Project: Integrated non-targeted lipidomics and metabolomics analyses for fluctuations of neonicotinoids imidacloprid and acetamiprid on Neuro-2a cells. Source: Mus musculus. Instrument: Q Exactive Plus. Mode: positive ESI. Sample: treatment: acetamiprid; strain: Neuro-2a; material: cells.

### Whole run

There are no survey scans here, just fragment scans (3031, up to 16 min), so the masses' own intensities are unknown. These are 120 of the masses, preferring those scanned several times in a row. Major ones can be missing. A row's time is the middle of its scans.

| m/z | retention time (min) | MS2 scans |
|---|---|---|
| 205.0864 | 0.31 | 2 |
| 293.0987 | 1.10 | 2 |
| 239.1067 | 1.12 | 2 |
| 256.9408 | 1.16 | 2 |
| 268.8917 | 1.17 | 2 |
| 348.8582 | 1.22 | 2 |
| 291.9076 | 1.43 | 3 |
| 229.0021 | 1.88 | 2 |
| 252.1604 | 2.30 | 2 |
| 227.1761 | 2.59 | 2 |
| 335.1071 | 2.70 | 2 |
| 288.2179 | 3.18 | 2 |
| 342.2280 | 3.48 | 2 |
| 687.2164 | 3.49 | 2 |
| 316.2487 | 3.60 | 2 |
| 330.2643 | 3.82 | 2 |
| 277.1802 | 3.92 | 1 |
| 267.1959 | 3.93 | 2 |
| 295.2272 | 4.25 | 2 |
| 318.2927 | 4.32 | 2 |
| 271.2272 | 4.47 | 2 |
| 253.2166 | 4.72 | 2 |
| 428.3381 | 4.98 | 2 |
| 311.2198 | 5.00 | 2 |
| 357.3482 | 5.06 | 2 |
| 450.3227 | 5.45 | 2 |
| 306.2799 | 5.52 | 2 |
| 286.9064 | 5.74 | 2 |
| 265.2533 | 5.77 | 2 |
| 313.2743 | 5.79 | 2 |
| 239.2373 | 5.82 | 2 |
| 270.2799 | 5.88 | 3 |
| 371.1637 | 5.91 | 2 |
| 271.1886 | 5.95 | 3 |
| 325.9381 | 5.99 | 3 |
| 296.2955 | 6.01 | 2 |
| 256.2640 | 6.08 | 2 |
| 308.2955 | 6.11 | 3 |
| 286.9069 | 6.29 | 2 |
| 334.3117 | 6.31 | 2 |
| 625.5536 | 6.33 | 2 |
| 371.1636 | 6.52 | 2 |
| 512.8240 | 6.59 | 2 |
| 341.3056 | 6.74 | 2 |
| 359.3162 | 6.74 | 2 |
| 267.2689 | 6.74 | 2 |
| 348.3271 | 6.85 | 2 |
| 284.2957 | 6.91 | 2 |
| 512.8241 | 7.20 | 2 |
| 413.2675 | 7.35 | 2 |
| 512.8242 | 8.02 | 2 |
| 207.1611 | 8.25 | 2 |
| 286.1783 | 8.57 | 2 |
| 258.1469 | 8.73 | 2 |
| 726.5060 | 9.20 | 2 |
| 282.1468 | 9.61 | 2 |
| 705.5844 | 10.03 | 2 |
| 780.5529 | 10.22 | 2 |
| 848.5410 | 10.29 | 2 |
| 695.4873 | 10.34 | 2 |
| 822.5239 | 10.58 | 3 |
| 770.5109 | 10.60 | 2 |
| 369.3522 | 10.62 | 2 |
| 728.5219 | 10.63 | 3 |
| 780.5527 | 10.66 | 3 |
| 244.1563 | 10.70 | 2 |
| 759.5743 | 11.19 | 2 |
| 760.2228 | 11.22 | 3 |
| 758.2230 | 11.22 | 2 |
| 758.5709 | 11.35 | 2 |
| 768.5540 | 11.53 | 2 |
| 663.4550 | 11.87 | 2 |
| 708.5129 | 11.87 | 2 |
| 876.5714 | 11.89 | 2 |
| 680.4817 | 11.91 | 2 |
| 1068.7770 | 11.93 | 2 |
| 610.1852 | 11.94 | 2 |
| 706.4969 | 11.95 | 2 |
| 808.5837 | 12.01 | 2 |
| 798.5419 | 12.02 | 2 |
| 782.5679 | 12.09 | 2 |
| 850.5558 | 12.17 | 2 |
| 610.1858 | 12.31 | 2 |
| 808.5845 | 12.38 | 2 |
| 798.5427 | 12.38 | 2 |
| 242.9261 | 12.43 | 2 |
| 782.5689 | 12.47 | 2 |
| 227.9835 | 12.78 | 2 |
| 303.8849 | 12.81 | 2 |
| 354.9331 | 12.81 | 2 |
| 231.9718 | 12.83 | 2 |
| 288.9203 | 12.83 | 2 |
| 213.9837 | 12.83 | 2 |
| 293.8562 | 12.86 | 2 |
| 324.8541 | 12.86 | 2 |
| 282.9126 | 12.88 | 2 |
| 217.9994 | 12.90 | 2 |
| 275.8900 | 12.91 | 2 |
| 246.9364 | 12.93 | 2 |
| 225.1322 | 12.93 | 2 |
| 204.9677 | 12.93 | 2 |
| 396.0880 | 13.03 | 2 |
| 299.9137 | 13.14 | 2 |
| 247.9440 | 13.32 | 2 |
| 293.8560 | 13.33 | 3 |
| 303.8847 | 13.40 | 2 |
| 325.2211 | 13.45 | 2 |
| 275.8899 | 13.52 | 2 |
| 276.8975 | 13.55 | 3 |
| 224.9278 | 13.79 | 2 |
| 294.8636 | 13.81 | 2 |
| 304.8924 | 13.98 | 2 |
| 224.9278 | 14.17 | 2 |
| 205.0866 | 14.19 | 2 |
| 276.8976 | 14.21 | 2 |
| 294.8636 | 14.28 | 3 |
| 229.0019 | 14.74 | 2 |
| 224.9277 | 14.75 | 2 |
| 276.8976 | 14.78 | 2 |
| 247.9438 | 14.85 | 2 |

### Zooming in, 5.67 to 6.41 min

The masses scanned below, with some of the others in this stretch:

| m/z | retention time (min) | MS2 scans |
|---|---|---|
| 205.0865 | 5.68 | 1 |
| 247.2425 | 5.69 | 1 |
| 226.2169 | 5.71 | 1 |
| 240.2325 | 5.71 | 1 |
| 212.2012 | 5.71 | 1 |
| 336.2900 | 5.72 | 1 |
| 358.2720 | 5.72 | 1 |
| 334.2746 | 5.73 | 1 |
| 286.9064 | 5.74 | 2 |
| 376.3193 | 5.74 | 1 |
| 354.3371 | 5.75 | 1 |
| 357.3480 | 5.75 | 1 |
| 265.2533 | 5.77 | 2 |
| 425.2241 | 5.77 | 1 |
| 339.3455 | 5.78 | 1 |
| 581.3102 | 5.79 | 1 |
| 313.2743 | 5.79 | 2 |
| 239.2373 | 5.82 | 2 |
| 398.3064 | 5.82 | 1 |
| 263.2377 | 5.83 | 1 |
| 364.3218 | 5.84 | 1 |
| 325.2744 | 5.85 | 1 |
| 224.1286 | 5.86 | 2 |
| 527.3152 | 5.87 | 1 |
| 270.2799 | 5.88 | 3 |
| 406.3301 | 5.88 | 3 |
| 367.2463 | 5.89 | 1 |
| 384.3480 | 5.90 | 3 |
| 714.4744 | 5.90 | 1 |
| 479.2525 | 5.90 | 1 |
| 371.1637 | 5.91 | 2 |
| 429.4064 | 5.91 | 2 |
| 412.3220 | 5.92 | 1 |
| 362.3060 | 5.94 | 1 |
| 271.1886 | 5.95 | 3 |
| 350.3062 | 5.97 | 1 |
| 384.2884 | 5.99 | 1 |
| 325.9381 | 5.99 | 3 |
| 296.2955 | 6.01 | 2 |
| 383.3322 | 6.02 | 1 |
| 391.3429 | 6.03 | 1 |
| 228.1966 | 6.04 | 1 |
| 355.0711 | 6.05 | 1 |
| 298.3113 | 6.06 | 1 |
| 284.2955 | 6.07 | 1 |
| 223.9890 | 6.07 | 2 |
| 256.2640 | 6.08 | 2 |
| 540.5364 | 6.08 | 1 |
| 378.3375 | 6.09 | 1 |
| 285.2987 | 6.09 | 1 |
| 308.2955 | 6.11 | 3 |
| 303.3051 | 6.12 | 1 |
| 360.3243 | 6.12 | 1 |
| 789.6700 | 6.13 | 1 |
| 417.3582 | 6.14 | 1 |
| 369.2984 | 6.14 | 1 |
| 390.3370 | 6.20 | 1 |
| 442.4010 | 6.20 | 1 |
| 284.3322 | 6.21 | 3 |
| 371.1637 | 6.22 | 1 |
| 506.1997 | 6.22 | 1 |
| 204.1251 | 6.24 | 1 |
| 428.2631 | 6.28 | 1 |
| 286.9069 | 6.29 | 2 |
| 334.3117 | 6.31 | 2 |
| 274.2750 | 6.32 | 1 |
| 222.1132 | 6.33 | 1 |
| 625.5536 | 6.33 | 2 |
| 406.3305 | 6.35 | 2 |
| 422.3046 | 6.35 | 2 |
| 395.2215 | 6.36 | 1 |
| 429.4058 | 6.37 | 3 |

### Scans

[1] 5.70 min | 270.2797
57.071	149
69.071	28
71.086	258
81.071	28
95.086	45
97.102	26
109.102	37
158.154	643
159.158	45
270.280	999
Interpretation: Likely formula C17H35NO ([M+H]+, ion C17H36NO+). Confidence 0.96.
Fragment ions: 270.280: precursor; 158.154: C9H20NO+; 109.102: C8H13+; 97.102: C7H13+; 95.086: C7H11+; 81.071: C6H9+; 71.086: C5H11+; 69.071: C5H9+; 57.071: C4H9+
Possible structures for C17H35NO [M+H]+ (probability): 0.10 N,N-bis(2-ethylhexyl)formamide, CCCCC(CC)CN(C=O)CC(CC)CCCC; 0.90 none of these

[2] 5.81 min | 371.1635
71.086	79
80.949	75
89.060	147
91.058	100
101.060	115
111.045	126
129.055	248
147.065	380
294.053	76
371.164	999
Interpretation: Reads as magnesium adduct ion (MgC12H29NO10+). Confidence 0.53.

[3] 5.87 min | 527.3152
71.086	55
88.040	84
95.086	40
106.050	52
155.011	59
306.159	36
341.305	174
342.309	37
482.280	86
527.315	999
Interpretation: Small ions: 106.050 C3H8NO3+, 95.086 C7H11+, 88.040 C3H6NO2+, 71.086 C5H11+.

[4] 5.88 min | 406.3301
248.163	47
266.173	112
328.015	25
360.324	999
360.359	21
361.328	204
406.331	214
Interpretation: Tentative composition C23H45NNaO3+. This scan alone may not settle the call. Confidence 0.90.
Fragment ions: 406.331: precursor; 360.324: C22H43NNaO+; 266.173: C13H25NNaO3+; 248.163: C13H23NNaO2+
Possible structures for C23H45NO3 [M+Na]+ (probability): 0.21 Serinolamide A, CCCCCCCCCCCCCC=CCCC(=O)N(C)C(CO)COC; 0.03 11-(dodecanoylamino)undecanoic acid, CCCCCCCCCCCC(=O)NCCCCCCCCCCC(=O)O; 0.76 none of these

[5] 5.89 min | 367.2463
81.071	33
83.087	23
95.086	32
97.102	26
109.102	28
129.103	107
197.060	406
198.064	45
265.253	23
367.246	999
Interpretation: Small ions: 129.103 C6H13N2O+, 109.102 C8H13+, 97.102 C7H13+, 95.086 C7H11+, 83.087 C6H11+, 81.071 C6H9+.

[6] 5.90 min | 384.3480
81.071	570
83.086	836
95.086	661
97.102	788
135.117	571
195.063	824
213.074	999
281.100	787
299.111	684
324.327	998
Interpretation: The ion is C23H46NO3+. Confidence 0.99.
Fragment ions: 324.327: C21H42NO+; 135.117: C10H15+; 97.102: C7H13+; 95.086: C7H11+; 83.086: C6H11+; 81.071: C6H9+

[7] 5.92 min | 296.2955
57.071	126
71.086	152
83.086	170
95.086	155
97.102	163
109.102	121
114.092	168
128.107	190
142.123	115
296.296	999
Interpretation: Likely formula C19H37NO ([M+H]+, ion C19H38NO+). Confidence 0.75.
Fragment ions: 296.296: precursor; 142.123: C8H16NO+; 128.107: C7H14NO+; 114.092: C6H12NO+; 109.102: C8H13+; 97.102: C7H13+; 95.086: C7H11+; 83.086: C6H11+; 71.086: C5H11+; 57.071: C4H9+

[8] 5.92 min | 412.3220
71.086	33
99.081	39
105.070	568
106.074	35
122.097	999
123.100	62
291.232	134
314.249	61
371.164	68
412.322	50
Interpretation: The ion is C27H42NO2+. Confidence 0.93.
Fragment ions: 412.322: precursor; 314.249: C21H32NO+; 291.232: C19H31O2+; 122.097: C8H12N+; 105.070: C8H9+

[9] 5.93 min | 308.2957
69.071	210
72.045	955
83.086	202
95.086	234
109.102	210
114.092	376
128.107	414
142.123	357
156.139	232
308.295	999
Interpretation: A weak lead: FA 18:2 amide of dimethylamine, C20H37NO, [M+H]+. Confidence 0.61.
Fragment ions: 308.295: precursor; 156.139: C9H18NO+; 142.123: C8H16NO+; 128.107: C7H14NO+; 114.092: C6H12NO+; 109.102: C8H13+; 95.086: C7H11+; 83.086: C6H11+; 72.045: C3H6NO+; 69.071: C5H9+

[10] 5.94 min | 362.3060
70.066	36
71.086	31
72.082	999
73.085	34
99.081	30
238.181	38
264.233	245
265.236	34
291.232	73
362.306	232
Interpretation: The ion is C23H40NO2+. Confidence 0.99.
Fragment ions: 362.306: precursor; 291.232: C19H31O2+; 264.233: C17H30NO+; 72.082: C4H10N+

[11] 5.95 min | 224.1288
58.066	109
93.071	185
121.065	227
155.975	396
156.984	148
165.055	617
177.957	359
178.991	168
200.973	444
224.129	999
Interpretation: Tentative composition C12H18NO3+.

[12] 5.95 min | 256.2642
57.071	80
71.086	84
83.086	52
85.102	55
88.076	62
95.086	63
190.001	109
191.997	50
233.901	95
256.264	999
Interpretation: The ion is C16H34NO+. Confidence 1.00.
Fragment ions: 256.264: precursor; 95.086: C7H11+; 88.076: C4H10NO+; 85.102: C6H13+; 83.086: C6H11+; 71.086: C5H11+; 57.071: C4H9+

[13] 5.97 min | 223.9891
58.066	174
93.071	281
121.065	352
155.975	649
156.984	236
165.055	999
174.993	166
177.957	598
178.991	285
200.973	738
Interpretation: Likely inorganic or metal-containing ion. This scan alone may not settle the call. Confidence 0.78.

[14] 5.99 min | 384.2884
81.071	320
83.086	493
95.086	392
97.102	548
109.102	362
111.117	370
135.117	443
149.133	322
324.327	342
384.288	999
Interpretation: A weak lead: FA 19:3;O amide of pyrrolidine, C23H39NO2, [M+Na]+. Another ion of the same compound would help confirm this. Confidence 0.52.
Fragment ions: 384.288: precursor; 149.133: C11H17+; 135.117: C10H15+; 111.117: C8H15+; 109.102: C8H13+; 97.102: C7H13+; 95.086: C7H11+; 83.086: C6H11+; 81.071: C6H9+

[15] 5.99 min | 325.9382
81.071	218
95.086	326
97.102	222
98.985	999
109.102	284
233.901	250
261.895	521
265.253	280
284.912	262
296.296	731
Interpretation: Likely inorganic or metal-containing ion. Confidence 0.80.

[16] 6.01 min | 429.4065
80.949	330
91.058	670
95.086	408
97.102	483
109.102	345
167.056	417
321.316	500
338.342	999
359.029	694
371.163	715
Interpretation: Tentative composition C25H53N2O3+. This scan alone may not settle the call. Confidence 0.75.
Fragment ions: 338.342: C22H44NO+; 321.316: C22H41O+; 109.102: C8H13+; 97.102: C7H13+; 95.086: C7H11+

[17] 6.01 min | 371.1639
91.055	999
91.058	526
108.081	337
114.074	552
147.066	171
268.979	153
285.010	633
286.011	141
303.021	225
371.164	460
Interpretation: Small ions: 108.081 C7H10N+, 91.055 C7H7+. Often a marker: 91.055 (benzyl or tropylium); isomers are possible.

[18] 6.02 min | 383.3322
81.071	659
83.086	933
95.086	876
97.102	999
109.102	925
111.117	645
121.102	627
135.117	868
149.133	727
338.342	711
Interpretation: Tentative composition C27H43O+. Confidence 0.76.
Fragment ions: 149.133: C11H17+; 135.117: C10H15+; 121.102: C9H13+; 111.117: C8H15+; 109.102: C8H13+; 97.102: C7H13+; 95.086: C7H11+; 83.086: C6H11+; 81.071: C6H9+

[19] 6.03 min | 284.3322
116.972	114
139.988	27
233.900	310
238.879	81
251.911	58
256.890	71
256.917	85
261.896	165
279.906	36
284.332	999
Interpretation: Likely inorganic or metal-containing ion. Confidence 0.80.

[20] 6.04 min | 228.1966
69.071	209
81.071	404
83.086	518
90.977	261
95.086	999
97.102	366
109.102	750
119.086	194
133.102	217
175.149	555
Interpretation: The ion is C13H26NO2+. Confidence 1.00. Likely class: Fatty Acyls.
Fragment ions: 175.149: C13H19+; 133.102: C10H13+; 119.086: C9H11+; 109.102: C8H13+; 97.102: C7H13+; 95.086: C7H11+; 83.086: C6H11+; 81.071: C6H9+; 69.071: C5H9+

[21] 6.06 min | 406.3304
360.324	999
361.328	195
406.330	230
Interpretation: Tentative composition C23H45NNaO3+. Confidence 0.53.
Fragment ions: 406.330: precursor; 360.324: C22H43NNaO+
Possible structures for C23H45NO3 [M+Na]+ (probability): 0.26 Serinolamide A, CCCCCCCCCCCCCC=CCCC(=O)N(C)C(CO)COC; 0.74 none of these

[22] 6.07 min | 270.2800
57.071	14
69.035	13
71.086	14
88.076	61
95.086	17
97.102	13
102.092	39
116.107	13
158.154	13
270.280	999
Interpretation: [M+H]+ of C17H35NO; a weak lead is Heptadecanamide, CCCCCCCCCCCCCCCCC(N)=O or something close to it. Confidence 0.56. Likely class: Fatty Acyls.
Fragment ions: 270.280: precursor; 158.154: C9H20NO+; 116.107: C6H14NO+; 102.092: C5H12NO+; 97.102: C7H13+; 95.086: C7H11+; 88.076: C4H10NO+; 71.086: C5H11+; 57.071: C4H9+

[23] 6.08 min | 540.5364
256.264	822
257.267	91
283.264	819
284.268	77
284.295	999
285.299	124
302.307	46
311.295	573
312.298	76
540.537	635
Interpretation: The ion is C34H70NO3+. Confidence 0.99.
Fragment ions: 540.537: precursor; 311.295: C20H39O2+; 302.307: C18H40NO2+; 284.295: C18H38NO+; 283.264: C18H35O2+; 256.264: C16H34NO+

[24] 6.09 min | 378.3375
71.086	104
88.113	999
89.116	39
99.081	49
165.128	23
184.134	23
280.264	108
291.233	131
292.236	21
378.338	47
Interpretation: Likely formula C24H43NO2 ([M+H]+, ion C24H44NO2+). Confidence 0.82. Likely class: Fatty Acyls.
Fragment ions: 378.338: precursor; 291.233: C19H31O2+; 280.264: C18H34NO+; 99.081: C6H11O+; 88.113: C5H14N+; 71.086: C5H11+

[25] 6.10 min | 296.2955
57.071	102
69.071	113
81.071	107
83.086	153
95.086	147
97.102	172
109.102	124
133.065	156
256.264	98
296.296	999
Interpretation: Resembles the [M+H]+ spectrum of FA 22:1 amide (m/z 338.3417); the precursor differs by -C3H6. (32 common, 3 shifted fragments) Formula C19H37NO, [M+H]+. Likely change: C3H6 fewer (shorter chain). The scaffold is a hypothesis.
Fragment ions: 296.296: precursor; 109.102: C8H13+; 97.102: C7H13+; 95.086: C7H11+; 83.086: C6H11+; 81.071: C6H9+; 69.071: C5H9+; 57.071: C4H9+

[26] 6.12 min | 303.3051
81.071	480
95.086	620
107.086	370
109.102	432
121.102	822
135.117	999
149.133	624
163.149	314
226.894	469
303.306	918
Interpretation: The ion is C22H39+. Confidence 0.98.
Fragment ions: 303.306: precursor; 163.149: C12H19+; 149.133: C11H17+; 135.117: C10H15+; 121.102: C9H13+; 109.102: C8H13+; 107.086: C8H11+; 95.086: C7H11+; 81.071: C6H9+
Possible structures for C22H40O [M+H-H2O]+ (probability): 0.05 2-ethyl-3-[(2Z,5Z)-octadeca-2,5-dienyl]oxirane, CCCCCCCCCCCCC=CCC=CCC1OC1CC; 0.03 CCC=CCC=CCC=CC(O)CCCCCCCCCCC (in silico); 0.03 2-dodecyl-3-[(2Z,5Z)-octa-2,5-dienyl]oxirane, CCC=CCC=CCC1OC1CCCCCCCCCCCC; 0.89 none of these

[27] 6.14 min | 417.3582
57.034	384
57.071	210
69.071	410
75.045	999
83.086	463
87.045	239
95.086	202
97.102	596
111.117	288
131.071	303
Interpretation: Likely formula C24H48O5 ([M+H]+, ion C24H49O5+). Confidence 0.87.
Fragment ions: 131.071: C6H11O3+; 111.117: C8H15+; 97.102: C7H13+; 95.086: C7H11+; 87.045: C4H7O2+; 83.086: C6H11+; 75.045: C3H7O2+; 69.071: C5H9+; 57.071: C4H9+; 57.034: C3H5O+
Possible structures for C24H48O5 [M+H]+ (probability): 0.44 CCCCCCCCC=CCCCCCCCCOCC(O)COCC(O)CO; 0.12 CCCCCCCCC=CCCCCCCCCOC(CO)COCC(O)CO; 0.44 none of these

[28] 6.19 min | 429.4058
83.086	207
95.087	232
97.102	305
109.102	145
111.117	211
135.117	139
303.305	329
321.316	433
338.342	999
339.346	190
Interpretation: Tentative composition C25H53N2O3+. This scan alone may not settle the call. Confidence 0.76.
Fragment ions: 338.342: C22H44NO+; 321.316: C22H41O+; 303.305: C22H39+; 135.117: C10H15+; 111.117: C8H15+; 109.102: C8H13+; 97.102: C7H13+; 95.087: C7H11+; 83.086: C6H11+

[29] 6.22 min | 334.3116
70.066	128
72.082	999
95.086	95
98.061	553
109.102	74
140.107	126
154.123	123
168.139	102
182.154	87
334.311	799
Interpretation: The ion is C22H40NO+. Confidence 1.00. Likely class: Pyrrolidines.
Fragment ions: 334.311: precursor; 182.154: C11H20NO+; 168.139: C10H18NO+; 154.123: C9H16NO+; 140.107: C8H14NO+; 109.102: C8H13+; 98.061: C5H8NO+; 95.086: C7H11+; 72.082: C4H10N+; 70.066: C4H8N+

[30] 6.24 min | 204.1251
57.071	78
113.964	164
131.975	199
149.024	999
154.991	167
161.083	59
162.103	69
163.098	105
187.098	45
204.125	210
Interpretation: Tentative composition C10H14N5+. This spectrum alone may not be enough to confirm it. Some main peaks are unassigned, so the spectrum may be mixed.

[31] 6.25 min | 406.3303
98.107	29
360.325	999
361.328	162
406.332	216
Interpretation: Likely formula C23H45NO3 ([M+Na]+, ion C23H45NNaO3+). Confidence 0.71.
Fragment ions: 406.332: precursor; 360.325: C22H43NNaO+
Possible structures for C23H45NO3 [M+Na]+ (probability): 0.26 Serinolamide A, CCCCCCCCCCCCCC=CCCC(=O)N(C)C(CO)COC; 0.04 11-(dodecanoylamino)undecanoic acid, CCCCCCCCCCCC(=O)NCCCCCCCCCCC(=O)O; 0.70 none of these

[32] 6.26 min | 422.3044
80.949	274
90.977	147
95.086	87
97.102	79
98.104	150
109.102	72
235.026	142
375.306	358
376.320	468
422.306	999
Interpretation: Small ions: 109.102 C8H13+, 97.102 C7H13+, 95.086 C7H11+.

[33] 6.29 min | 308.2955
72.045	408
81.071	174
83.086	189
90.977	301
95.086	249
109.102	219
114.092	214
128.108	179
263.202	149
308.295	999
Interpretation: A weak lead: FA 20:2 amide, C20H37NO, [M+H]+. Confidence 0.51.
Fragment ions: 308.295: precursor; 128.108: C7H14NO+; 114.092: C6H12NO+; 109.102: C8H13+; 95.086: C7H11+; 83.086: C6H11+; 81.071: C6H9+; 72.045: C3H6NO+

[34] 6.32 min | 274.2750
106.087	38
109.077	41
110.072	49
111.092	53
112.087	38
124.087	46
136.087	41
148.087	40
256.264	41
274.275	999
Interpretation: Tentative composition C16H36NO2+.

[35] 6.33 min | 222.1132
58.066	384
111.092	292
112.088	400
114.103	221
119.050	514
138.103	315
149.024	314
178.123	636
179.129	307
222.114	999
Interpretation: Likely formula C12H15NO3 ([M+H]+, ion C12H16NO3+).

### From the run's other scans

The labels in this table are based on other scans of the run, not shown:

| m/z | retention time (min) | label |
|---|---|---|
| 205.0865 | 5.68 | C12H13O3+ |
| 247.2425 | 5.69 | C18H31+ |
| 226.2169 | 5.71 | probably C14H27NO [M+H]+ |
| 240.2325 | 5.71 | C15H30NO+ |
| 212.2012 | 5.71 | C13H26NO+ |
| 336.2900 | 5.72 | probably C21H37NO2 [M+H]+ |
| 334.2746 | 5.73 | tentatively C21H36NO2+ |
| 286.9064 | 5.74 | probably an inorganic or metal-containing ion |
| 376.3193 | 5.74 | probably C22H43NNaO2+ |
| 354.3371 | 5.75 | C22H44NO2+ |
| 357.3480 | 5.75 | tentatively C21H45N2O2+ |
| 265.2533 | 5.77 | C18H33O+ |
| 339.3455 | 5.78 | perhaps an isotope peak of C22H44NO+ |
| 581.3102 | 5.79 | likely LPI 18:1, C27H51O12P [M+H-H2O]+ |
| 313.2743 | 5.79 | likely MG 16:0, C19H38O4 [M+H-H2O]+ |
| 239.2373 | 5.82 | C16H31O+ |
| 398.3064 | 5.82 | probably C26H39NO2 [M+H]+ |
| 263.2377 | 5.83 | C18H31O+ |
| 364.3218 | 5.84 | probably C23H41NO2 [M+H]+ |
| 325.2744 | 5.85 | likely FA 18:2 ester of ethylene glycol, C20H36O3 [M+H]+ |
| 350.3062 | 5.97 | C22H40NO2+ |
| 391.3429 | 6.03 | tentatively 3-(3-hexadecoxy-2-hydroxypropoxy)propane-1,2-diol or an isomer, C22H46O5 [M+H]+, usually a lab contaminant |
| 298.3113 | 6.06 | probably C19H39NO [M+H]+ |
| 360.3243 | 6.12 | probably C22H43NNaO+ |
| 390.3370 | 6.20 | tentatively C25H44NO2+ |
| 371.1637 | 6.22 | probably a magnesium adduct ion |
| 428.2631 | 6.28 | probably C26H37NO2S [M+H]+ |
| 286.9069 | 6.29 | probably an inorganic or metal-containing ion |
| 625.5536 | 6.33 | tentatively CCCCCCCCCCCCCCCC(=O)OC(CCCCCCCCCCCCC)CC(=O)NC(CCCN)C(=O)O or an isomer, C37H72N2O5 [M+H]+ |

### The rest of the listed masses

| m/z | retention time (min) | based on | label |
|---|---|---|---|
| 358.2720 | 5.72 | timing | probably [M+Na]+ of the molecule that gives 336.2900 (C21H37NO2) |
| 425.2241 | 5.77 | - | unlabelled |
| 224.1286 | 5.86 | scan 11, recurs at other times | tentatively C12H18NO3+ (perhaps background, or a peak's tail) |
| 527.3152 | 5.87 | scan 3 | unlabelled |
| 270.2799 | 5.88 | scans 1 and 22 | tentatively Heptadecanamide or an isomer, C17H35NO [M+H]+, usually a lab contaminant |
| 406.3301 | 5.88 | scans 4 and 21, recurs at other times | tentatively C23H45NNaO3+ (perhaps background, or a peak's tail) |
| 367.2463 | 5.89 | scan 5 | unlabelled |
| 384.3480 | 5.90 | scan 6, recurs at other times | C23H46NO3+ (perhaps background, or a peak's tail) |
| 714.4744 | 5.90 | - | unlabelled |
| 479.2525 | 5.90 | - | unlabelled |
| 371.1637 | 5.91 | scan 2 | probably a magnesium adduct ion |
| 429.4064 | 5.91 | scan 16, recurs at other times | tentatively C25H53N2O3+ (perhaps background, or a peak's tail) |
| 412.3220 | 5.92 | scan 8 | C27H42NO2+ |
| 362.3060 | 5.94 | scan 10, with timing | probably [M+H]+ of the molecule that gives 384.2884 (tentatively FA 19:3;O amide of pyrrolidine) |
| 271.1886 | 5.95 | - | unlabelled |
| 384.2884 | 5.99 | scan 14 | tentatively FA 19:3;O amide of pyrrolidine, C23H39NO2 [M+Na]+ |
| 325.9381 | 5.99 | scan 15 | probably an inorganic or metal-containing ion |
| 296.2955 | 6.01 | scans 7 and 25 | probably C19H37NO [M+H]+ |
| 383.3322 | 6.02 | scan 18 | tentatively C27H43O+ |
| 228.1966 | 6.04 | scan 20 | C13H26NO2+ |
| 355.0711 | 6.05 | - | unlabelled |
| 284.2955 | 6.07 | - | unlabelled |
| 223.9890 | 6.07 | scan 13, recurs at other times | probably an inorganic or metal-containing ion (perhaps background, or a peak's tail) |
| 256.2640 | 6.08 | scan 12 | C16H34NO+ |
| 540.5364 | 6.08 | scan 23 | C34H70NO3+ |
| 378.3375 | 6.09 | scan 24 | probably C24H43NO2 [M+H]+ |
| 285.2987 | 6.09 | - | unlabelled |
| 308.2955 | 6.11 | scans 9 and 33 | tentatively FA 18:2 amide of dimethylamine, C20H37NO [M+H]+ |
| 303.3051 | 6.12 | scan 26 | C22H39+ |
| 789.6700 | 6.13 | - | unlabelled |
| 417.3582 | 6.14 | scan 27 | probably C24H48O5 [M+H]+ |
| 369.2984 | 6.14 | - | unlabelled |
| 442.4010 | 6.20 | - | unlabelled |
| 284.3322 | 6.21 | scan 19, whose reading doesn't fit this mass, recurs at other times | unlabelled (perhaps background, or a peak's tail) |
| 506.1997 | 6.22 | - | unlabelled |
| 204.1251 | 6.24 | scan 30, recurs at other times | tentatively C10H14N5+ (the spectrum may be mixed) (perhaps background, or a peak's tail) |
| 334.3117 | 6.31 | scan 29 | C22H40NO+ |
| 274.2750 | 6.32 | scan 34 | tentatively C16H36NO2+ |
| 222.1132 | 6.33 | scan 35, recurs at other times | probably C12H15NO3 [M+H]+ (perhaps background, or a peak's tail) |
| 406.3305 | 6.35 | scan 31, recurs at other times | probably C23H45NO3 [M+Na]+ (perhaps background, or a peak's tail) |
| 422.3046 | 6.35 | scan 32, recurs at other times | unlabelled (perhaps background, or a peak's tail) |
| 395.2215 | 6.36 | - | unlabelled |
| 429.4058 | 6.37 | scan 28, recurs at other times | tentatively C25H53N2O3+ (perhaps background, or a peak's tail) |

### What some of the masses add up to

- At 5.72 min, 2 masses probably come from one molecule, C21H37NO2: 336.2900 [M+H]+ and 358.2720 [M+Na]+.
- At 5.99 min, 2 masses probably come from one molecule, tentatively FA 19:3;O amide of pyrrolidine (C23H39NO2): 384.2884 [M+Na]+ and 362.3060 [M+H]+.